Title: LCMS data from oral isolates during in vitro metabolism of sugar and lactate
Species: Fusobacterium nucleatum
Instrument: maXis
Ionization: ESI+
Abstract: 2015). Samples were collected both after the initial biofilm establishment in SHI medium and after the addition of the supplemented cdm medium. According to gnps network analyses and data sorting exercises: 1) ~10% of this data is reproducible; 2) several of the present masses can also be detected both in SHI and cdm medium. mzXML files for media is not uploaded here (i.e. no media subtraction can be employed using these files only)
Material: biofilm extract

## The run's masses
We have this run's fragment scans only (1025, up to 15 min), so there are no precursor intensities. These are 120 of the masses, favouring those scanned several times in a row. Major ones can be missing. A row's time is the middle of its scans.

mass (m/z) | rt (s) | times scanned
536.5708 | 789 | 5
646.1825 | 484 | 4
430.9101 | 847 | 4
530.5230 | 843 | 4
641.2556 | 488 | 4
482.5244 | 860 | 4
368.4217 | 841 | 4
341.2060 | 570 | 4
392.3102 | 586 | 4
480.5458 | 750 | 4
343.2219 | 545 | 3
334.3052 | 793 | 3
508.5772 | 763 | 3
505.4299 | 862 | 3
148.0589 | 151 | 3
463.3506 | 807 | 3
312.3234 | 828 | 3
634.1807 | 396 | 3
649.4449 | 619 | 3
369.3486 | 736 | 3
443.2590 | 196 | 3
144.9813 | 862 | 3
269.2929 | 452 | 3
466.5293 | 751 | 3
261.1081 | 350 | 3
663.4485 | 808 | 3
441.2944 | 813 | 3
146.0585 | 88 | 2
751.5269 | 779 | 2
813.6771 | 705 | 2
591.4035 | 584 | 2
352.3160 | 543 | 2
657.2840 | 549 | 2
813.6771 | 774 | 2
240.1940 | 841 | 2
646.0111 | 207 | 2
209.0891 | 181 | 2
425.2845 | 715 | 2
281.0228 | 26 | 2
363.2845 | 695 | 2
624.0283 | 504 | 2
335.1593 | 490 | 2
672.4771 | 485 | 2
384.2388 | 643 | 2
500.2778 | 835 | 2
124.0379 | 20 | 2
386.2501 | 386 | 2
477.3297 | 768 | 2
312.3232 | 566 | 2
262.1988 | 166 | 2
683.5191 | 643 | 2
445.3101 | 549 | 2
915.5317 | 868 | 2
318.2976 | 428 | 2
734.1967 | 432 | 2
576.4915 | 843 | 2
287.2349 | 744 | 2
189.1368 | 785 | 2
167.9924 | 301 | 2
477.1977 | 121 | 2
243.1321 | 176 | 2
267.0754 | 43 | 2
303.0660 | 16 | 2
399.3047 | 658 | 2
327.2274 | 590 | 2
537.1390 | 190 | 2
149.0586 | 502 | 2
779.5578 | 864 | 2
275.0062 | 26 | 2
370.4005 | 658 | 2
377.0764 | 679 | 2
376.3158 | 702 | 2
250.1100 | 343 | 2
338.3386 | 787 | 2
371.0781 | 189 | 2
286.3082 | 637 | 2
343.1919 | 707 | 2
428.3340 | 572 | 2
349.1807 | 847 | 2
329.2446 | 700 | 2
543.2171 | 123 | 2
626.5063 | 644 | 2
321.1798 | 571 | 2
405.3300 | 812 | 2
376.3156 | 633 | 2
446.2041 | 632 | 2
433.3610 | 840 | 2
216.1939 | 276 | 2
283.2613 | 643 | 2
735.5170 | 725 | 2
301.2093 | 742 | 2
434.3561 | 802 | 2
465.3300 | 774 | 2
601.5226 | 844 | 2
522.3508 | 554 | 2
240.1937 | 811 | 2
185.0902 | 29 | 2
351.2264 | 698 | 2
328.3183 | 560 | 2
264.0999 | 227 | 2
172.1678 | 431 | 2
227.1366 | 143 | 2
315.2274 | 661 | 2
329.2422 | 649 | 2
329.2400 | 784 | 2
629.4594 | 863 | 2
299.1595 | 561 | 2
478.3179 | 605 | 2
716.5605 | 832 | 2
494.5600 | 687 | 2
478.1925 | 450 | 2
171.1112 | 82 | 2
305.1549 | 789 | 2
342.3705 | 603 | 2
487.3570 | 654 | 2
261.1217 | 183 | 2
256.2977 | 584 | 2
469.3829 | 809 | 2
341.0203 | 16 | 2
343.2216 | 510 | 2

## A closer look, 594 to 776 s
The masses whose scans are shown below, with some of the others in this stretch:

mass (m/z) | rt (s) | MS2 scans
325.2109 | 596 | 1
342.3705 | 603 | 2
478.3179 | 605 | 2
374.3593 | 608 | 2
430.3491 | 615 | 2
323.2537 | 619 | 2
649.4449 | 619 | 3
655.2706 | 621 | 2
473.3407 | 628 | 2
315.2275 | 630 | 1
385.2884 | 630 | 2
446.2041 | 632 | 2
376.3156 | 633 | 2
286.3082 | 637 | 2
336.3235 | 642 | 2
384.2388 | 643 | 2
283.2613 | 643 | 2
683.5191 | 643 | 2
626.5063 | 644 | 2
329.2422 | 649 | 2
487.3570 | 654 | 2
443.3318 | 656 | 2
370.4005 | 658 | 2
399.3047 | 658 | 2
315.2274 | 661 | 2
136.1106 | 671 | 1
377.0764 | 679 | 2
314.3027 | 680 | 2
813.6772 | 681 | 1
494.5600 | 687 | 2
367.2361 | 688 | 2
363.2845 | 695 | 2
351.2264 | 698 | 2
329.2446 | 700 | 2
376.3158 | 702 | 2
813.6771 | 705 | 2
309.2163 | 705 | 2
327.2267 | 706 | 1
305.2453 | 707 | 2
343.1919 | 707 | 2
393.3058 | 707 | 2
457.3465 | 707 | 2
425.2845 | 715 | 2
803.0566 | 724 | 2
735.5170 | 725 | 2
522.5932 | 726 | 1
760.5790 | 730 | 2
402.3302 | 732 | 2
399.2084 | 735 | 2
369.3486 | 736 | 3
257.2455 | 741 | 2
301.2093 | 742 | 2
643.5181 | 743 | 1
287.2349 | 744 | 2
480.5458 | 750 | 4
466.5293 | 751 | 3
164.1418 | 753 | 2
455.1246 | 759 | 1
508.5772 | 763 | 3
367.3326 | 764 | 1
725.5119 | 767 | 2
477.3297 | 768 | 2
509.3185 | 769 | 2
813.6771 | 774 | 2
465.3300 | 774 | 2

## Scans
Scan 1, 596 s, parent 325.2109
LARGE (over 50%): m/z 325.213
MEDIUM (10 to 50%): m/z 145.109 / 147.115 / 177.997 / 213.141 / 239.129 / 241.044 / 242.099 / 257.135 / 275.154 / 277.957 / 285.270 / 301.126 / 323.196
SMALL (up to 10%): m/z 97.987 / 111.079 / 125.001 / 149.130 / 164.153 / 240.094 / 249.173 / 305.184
Tentative composition C20H30NaO2+. Another ion of the same compound would help confirm this.

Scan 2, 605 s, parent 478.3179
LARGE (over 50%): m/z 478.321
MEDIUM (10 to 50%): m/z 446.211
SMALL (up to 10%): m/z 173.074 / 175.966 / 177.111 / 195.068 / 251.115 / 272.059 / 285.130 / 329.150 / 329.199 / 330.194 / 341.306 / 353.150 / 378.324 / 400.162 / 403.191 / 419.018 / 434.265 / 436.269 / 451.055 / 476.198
Tentative composition C33H40N3+. A better scan would help confirm this.

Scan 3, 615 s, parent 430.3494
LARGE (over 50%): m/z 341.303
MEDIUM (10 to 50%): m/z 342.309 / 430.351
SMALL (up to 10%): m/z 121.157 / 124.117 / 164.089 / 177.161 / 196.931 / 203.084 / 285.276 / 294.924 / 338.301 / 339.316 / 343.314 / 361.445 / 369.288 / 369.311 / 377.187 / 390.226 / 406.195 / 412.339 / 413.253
Formula candidates: C24H48NO5+ 0.66. If right, neutral C24H47NO5, [M+H]+. If C24H48NO5+: fragments: 412.339 C24H46NO4+, 341.303 C21H41O3+, 338.301 C21H40NO2+. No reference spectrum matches.

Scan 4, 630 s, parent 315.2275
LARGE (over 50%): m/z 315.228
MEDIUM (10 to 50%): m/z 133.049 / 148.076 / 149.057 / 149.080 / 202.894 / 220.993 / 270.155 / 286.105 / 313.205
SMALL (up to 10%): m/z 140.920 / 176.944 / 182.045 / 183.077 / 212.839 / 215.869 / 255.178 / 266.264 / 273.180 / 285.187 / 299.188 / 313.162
Mass differences fit C3H6 to 273.180. No confident formula. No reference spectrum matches.

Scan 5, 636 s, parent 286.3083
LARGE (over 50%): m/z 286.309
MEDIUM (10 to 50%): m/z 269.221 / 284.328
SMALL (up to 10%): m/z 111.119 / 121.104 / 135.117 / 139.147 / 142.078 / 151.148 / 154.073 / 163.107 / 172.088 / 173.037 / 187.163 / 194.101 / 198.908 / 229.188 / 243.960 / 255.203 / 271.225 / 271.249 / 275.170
No confident formula. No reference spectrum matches.

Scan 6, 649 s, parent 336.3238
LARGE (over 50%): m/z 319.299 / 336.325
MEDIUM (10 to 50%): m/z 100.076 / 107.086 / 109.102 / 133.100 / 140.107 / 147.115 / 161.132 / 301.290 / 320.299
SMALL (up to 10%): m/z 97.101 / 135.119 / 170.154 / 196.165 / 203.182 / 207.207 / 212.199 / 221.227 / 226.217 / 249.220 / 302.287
Tentative composition C22H42NO+. A better scan would help confirm this. Estimated probability 0.63.
Fragment ions:
  336.325 precursor
  319.299 C22H39O+ (loss of NH3)
  302.287 C21H36N+
  301.290 C22H37+ (loss of H2O + NH3)
  249.220 C17H29O+ (loss of C5H13N)
  226.217 C14H28NO+ (loss of C8H14)
  221.227 C16H29+ (loss of C6H13NO)
  212.199 C13H26NO+ (loss of C9H16)
  170.154 C10H20NO+ (loss of C12H22)
  161.132 C12H17+
  147.115 C11H15+
  140.107 C8H14NO+ (loss of C14H28)
  133.100 C10H13+
  109.102 C8H13+
  107.086 C8H11+
  100.076 C5H10NO+
  97.101 C7H13+

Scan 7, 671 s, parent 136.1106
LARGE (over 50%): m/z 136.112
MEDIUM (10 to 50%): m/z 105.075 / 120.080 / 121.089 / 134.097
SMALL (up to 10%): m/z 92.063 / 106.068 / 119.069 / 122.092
Composition C9H14N+; not identified further. Estimated probability 0.92.
Fragment ions:
  136.112 precursor
  120.080 C8H10N+ (loss of CH4)

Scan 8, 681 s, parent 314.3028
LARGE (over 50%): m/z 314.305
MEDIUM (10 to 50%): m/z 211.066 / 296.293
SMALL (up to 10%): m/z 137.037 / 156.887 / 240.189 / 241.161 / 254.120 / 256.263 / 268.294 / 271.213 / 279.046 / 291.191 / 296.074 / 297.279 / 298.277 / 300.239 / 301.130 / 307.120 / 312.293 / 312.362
Tentative composition C19H40NO2+. A better scan would help confirm this.

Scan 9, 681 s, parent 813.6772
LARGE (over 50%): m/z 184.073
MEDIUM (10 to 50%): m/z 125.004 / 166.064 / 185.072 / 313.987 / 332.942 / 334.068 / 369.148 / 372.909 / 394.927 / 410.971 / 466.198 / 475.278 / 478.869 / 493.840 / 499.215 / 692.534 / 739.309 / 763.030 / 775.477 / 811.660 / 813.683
Tentative composition C47H94N2O6P+. A better scan would help confirm this. Some main peaks are unassigned, so the spectrum may be mixed.

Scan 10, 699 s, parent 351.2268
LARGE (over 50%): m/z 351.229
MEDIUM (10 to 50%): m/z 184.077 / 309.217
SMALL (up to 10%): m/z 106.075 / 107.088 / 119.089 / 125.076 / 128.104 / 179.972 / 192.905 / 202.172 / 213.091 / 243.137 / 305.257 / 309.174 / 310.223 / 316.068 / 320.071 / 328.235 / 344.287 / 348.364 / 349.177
Mass differences fit C2H2O to 309.217. No confident formula. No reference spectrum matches.

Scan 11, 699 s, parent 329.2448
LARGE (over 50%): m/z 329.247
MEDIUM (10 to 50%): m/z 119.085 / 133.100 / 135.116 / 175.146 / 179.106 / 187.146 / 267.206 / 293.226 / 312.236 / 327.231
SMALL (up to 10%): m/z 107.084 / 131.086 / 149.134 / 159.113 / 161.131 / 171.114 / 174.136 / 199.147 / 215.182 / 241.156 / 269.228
Tentative composition C20H34NaO2+. Estimated probability 0.66.
Fragment ions:
  329.247 precursor
  269.228 C20H29+
  241.156 C15H22NaO+ (loss of C5H12O)
  179.106 C11H15O2+ (loss of C9H19Na)
  131.086 C10H11+
  119.085 C9H11+

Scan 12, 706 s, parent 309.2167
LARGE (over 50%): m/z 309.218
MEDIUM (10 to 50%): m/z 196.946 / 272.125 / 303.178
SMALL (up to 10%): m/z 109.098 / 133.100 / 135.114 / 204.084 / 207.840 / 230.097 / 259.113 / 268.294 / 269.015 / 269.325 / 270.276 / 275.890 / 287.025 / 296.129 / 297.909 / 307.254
Composition C20H30NaO+; not identified further. Another ion of the same compound would help confirm this.

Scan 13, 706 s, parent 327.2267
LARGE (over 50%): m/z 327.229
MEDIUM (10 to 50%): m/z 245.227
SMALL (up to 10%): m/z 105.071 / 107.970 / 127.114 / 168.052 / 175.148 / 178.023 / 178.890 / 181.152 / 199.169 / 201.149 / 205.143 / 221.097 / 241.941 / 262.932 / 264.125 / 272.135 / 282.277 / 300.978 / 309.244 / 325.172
Tentative composition C20H32NaO2+. Another ion of the same compound would help confirm this.

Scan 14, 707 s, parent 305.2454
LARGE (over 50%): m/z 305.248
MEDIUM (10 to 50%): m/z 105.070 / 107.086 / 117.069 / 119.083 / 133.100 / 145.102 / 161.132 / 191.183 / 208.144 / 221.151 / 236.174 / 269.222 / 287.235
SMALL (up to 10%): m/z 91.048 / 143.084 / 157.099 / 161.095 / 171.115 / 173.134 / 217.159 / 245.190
A weak lead: FA 20:4, C20H32O2, [M+H]+. A better scan would help confirm this. Estimated probability 0.51.
Fragment ions:
  305.248 precursor
  287.235 C20H31O+ (loss of H2O)
  245.190 C17H25O+ (loss of C3H8O)
  221.151 C14H21O2+ (loss of C6H12)
  217.159 C15H21O+ (loss of C5H12O)
  173.134 C13H17+ (loss of C7H16O2)
  161.132 C12H17+ (loss of C8H16O2)
  161.095 C11H13O+ (loss of C9H20O)
  157.099 C12H13+
  145.102 C11H13+ (loss of C9H20O2)
  143.084 C11H11+
  133.100 C10H13+ (loss of C10H20O2)
  119.083 C9H11+ (loss of C11H22O2)
  117.069 C9H9+ (loss of C11H24O2)
  107.086 C8H11+ (loss of C12H22O2)
  105.070 C8H9+

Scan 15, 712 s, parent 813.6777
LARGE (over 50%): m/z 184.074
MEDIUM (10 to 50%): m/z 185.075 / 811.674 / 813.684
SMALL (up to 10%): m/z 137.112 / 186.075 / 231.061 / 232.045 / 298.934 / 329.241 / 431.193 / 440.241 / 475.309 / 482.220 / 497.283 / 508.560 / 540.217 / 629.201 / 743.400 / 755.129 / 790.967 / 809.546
Likely formula C47H93N2O6P ([M+H]+, ion C47H94N2O6P+). A better scan would help confirm this. Estimated probability 0.76.

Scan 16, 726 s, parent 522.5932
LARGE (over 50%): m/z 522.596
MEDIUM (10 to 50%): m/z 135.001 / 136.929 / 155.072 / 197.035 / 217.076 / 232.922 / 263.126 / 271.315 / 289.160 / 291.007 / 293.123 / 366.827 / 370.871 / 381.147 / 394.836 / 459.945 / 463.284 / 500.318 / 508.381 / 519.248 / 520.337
Tentative composition C36H76N+. A better scan would help confirm this. Some main peaks are unassigned, so the spectrum may be mixed.

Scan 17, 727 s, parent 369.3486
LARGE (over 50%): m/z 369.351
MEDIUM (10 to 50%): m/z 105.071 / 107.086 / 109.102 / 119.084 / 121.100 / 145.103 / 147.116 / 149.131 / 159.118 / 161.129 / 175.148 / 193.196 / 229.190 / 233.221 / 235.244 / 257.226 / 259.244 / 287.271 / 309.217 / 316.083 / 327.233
Tentative composition C27H45+. A better scan would help confirm this. Estimated probability 0.77.
Fragment ions:
  369.351 precursor
  287.271 C21H35+ (loss of C6H10)
  259.244 C19H31+ (loss of C8H14)
  257.226 C19H29+ (loss of C8H16)
  235.244 C17H31+ (loss of C10H14)
  193.196 C14H25+ (loss of C13H20)
  175.148 C13H19+ (loss of C14H26)
  149.131 C11H17+
  147.116 C11H15+
  121.100 C9H13+
  119.084 C9H11+
  109.102 C8H13+
  107.086 C8H11+
  105.071 C8H9+

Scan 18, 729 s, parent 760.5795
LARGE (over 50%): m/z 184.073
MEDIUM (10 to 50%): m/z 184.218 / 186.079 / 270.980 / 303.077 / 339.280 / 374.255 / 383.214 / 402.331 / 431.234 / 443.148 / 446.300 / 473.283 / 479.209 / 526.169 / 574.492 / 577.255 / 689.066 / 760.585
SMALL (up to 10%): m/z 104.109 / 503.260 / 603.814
Tentative composition C42H83NO8P+. A better scan would help confirm this. Estimated probability 0.59.
Fragment ions:
  760.585 precursor
  574.492 C33H69NO4P+ (loss of C9H14O4)
  446.300 C23H45NO5P+
  184.073 C5H15NO4P+

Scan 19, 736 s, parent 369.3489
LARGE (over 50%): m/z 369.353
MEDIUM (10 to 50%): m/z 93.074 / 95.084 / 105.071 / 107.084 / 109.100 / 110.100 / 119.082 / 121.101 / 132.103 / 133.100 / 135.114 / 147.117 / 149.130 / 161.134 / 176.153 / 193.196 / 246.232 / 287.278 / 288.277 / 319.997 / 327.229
Tentative composition C27H45+. A better scan would help confirm this.

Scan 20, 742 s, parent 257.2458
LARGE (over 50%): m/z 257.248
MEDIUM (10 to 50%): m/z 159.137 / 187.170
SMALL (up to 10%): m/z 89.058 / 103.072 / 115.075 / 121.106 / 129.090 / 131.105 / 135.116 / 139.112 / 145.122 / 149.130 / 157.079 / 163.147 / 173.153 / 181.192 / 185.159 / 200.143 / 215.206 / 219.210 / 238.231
Composition C16H33O2+; not identified further. A better scan would help confirm this.

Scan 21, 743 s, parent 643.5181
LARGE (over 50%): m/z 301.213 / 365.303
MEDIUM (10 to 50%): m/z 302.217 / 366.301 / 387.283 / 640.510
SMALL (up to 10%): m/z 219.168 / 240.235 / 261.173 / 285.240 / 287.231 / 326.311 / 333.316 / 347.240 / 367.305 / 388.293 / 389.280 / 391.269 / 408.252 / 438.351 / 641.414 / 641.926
Formula candidates: C36H72N2O5P+ 0.13. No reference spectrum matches.

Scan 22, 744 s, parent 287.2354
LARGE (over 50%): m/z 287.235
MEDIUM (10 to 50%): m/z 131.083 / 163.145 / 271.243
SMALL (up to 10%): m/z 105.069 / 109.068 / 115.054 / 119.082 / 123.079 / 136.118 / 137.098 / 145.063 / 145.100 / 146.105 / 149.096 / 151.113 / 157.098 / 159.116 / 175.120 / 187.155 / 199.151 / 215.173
Composition C20H31O+; not identified further. A better scan would help confirm this.

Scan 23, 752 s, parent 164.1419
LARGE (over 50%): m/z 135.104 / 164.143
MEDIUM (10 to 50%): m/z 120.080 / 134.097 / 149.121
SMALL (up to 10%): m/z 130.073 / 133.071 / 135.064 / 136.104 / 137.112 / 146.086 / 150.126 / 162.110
Likely formula C11H17N ([M+H]+, ion C11H18N+). Estimated probability 0.87.
Fragment ions:
  164.143 precursor
  134.097 C9H12N+ (loss of C2H6)
  120.080 C8H10N+ (loss of C3H8)

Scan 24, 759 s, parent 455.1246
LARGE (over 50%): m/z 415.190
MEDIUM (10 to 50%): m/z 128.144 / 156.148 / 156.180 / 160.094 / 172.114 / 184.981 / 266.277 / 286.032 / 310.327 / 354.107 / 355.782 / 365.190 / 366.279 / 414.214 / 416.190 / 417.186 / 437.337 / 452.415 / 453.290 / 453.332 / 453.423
Fragments with one fitting formula: 128.144 C8H18N+. No confident formula. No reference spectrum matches.

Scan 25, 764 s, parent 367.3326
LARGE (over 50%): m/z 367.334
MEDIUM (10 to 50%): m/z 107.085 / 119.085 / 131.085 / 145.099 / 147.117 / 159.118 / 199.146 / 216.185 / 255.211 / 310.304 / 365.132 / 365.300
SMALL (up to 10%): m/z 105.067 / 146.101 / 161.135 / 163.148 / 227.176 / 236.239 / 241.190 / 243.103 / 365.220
Tentative composition C27H43+. A better scan would help confirm this.

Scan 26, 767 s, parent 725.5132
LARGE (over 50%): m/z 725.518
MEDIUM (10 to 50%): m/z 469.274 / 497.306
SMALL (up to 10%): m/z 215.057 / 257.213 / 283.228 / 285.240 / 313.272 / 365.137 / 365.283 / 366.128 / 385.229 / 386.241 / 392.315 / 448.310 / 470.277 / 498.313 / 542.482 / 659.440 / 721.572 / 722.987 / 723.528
Formula candidates: C41H74O8P+ 0.24. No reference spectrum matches.

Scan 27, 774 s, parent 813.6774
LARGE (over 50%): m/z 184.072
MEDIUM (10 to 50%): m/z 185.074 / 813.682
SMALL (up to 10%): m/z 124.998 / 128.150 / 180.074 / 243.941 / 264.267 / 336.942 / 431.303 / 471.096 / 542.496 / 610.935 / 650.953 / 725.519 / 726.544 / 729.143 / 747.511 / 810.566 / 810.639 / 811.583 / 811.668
Likely formula C47H93N2O6P ([M+H]+, ion C47H94N2O6P+). A better scan would help confirm this. Estimated probability 0.84.
Fragment ions:
  813.682 precursor
  264.267 C18H34N+
  184.072 C5H15NO4P+

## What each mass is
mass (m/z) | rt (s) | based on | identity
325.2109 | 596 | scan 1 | tentatively C20H30NaO2+
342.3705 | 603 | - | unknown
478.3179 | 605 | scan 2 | tentatively C33H40N3+
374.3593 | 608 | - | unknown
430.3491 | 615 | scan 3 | unknown
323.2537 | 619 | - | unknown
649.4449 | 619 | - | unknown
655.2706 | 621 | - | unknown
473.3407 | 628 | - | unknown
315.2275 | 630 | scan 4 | unknown
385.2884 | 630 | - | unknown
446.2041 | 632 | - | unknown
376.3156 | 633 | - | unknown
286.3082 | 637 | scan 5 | unknown
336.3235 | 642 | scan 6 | tentatively C22H42NO+
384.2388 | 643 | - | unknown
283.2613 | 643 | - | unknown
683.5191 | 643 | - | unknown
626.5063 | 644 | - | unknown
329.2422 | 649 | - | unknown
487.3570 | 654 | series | probably an ethoxylated polymer, in a series 44.026 Da apart in neutral mass
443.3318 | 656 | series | probably an ethoxylated polymer, in a series 44.026 Da apart in neutral mass
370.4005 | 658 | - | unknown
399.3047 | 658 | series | probably an ethoxylated polymer, in a series 44.026 Da apart in neutral mass
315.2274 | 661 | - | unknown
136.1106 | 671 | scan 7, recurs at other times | C9H14N+ (perhaps background, or a peak's tail)
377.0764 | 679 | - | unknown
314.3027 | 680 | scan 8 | tentatively C19H40NO2+
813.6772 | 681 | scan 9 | tentatively C47H94N2O6P+ (the spectrum may be mixed)
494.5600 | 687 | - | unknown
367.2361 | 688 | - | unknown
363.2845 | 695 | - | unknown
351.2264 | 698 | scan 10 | unknown
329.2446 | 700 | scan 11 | tentatively C20H34NaO2+
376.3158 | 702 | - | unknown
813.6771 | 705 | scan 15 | probably C47H93N2O6P [M+H]+
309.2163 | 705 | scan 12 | probably C20H30NaO+
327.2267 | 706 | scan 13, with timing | probably [M+Na]+ of the molecule that gives 305.2453 (tentatively FA 20:4)
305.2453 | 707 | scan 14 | tentatively FA 20:4, C20H32O2 [M+H]+
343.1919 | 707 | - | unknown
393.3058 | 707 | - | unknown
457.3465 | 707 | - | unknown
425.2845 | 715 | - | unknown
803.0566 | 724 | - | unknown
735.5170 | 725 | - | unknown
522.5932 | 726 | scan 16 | tentatively C36H76N+ (the spectrum may be mixed)
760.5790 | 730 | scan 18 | tentatively C42H83NO8P+
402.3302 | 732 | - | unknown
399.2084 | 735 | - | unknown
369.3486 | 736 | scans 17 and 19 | tentatively C27H45+
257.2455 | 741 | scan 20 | probably C16H33O2+
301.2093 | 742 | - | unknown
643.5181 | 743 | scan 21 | unknown
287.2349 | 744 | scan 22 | probably C20H31O+
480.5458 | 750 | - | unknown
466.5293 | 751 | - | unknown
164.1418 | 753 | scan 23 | probably C11H17N [M+H]+
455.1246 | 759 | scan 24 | unknown
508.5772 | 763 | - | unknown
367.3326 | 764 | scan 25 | tentatively C27H43+
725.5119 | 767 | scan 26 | unknown
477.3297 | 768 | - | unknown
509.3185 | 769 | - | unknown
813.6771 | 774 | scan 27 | probably C47H93N2O6P [M+H]+
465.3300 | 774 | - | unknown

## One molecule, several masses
- At 707 s, 2 masses probably come from one molecule, tentatively FA 20:4 (C20H32O2): 305.2453 [M+H]+ and 327.2267 [M+Na]+.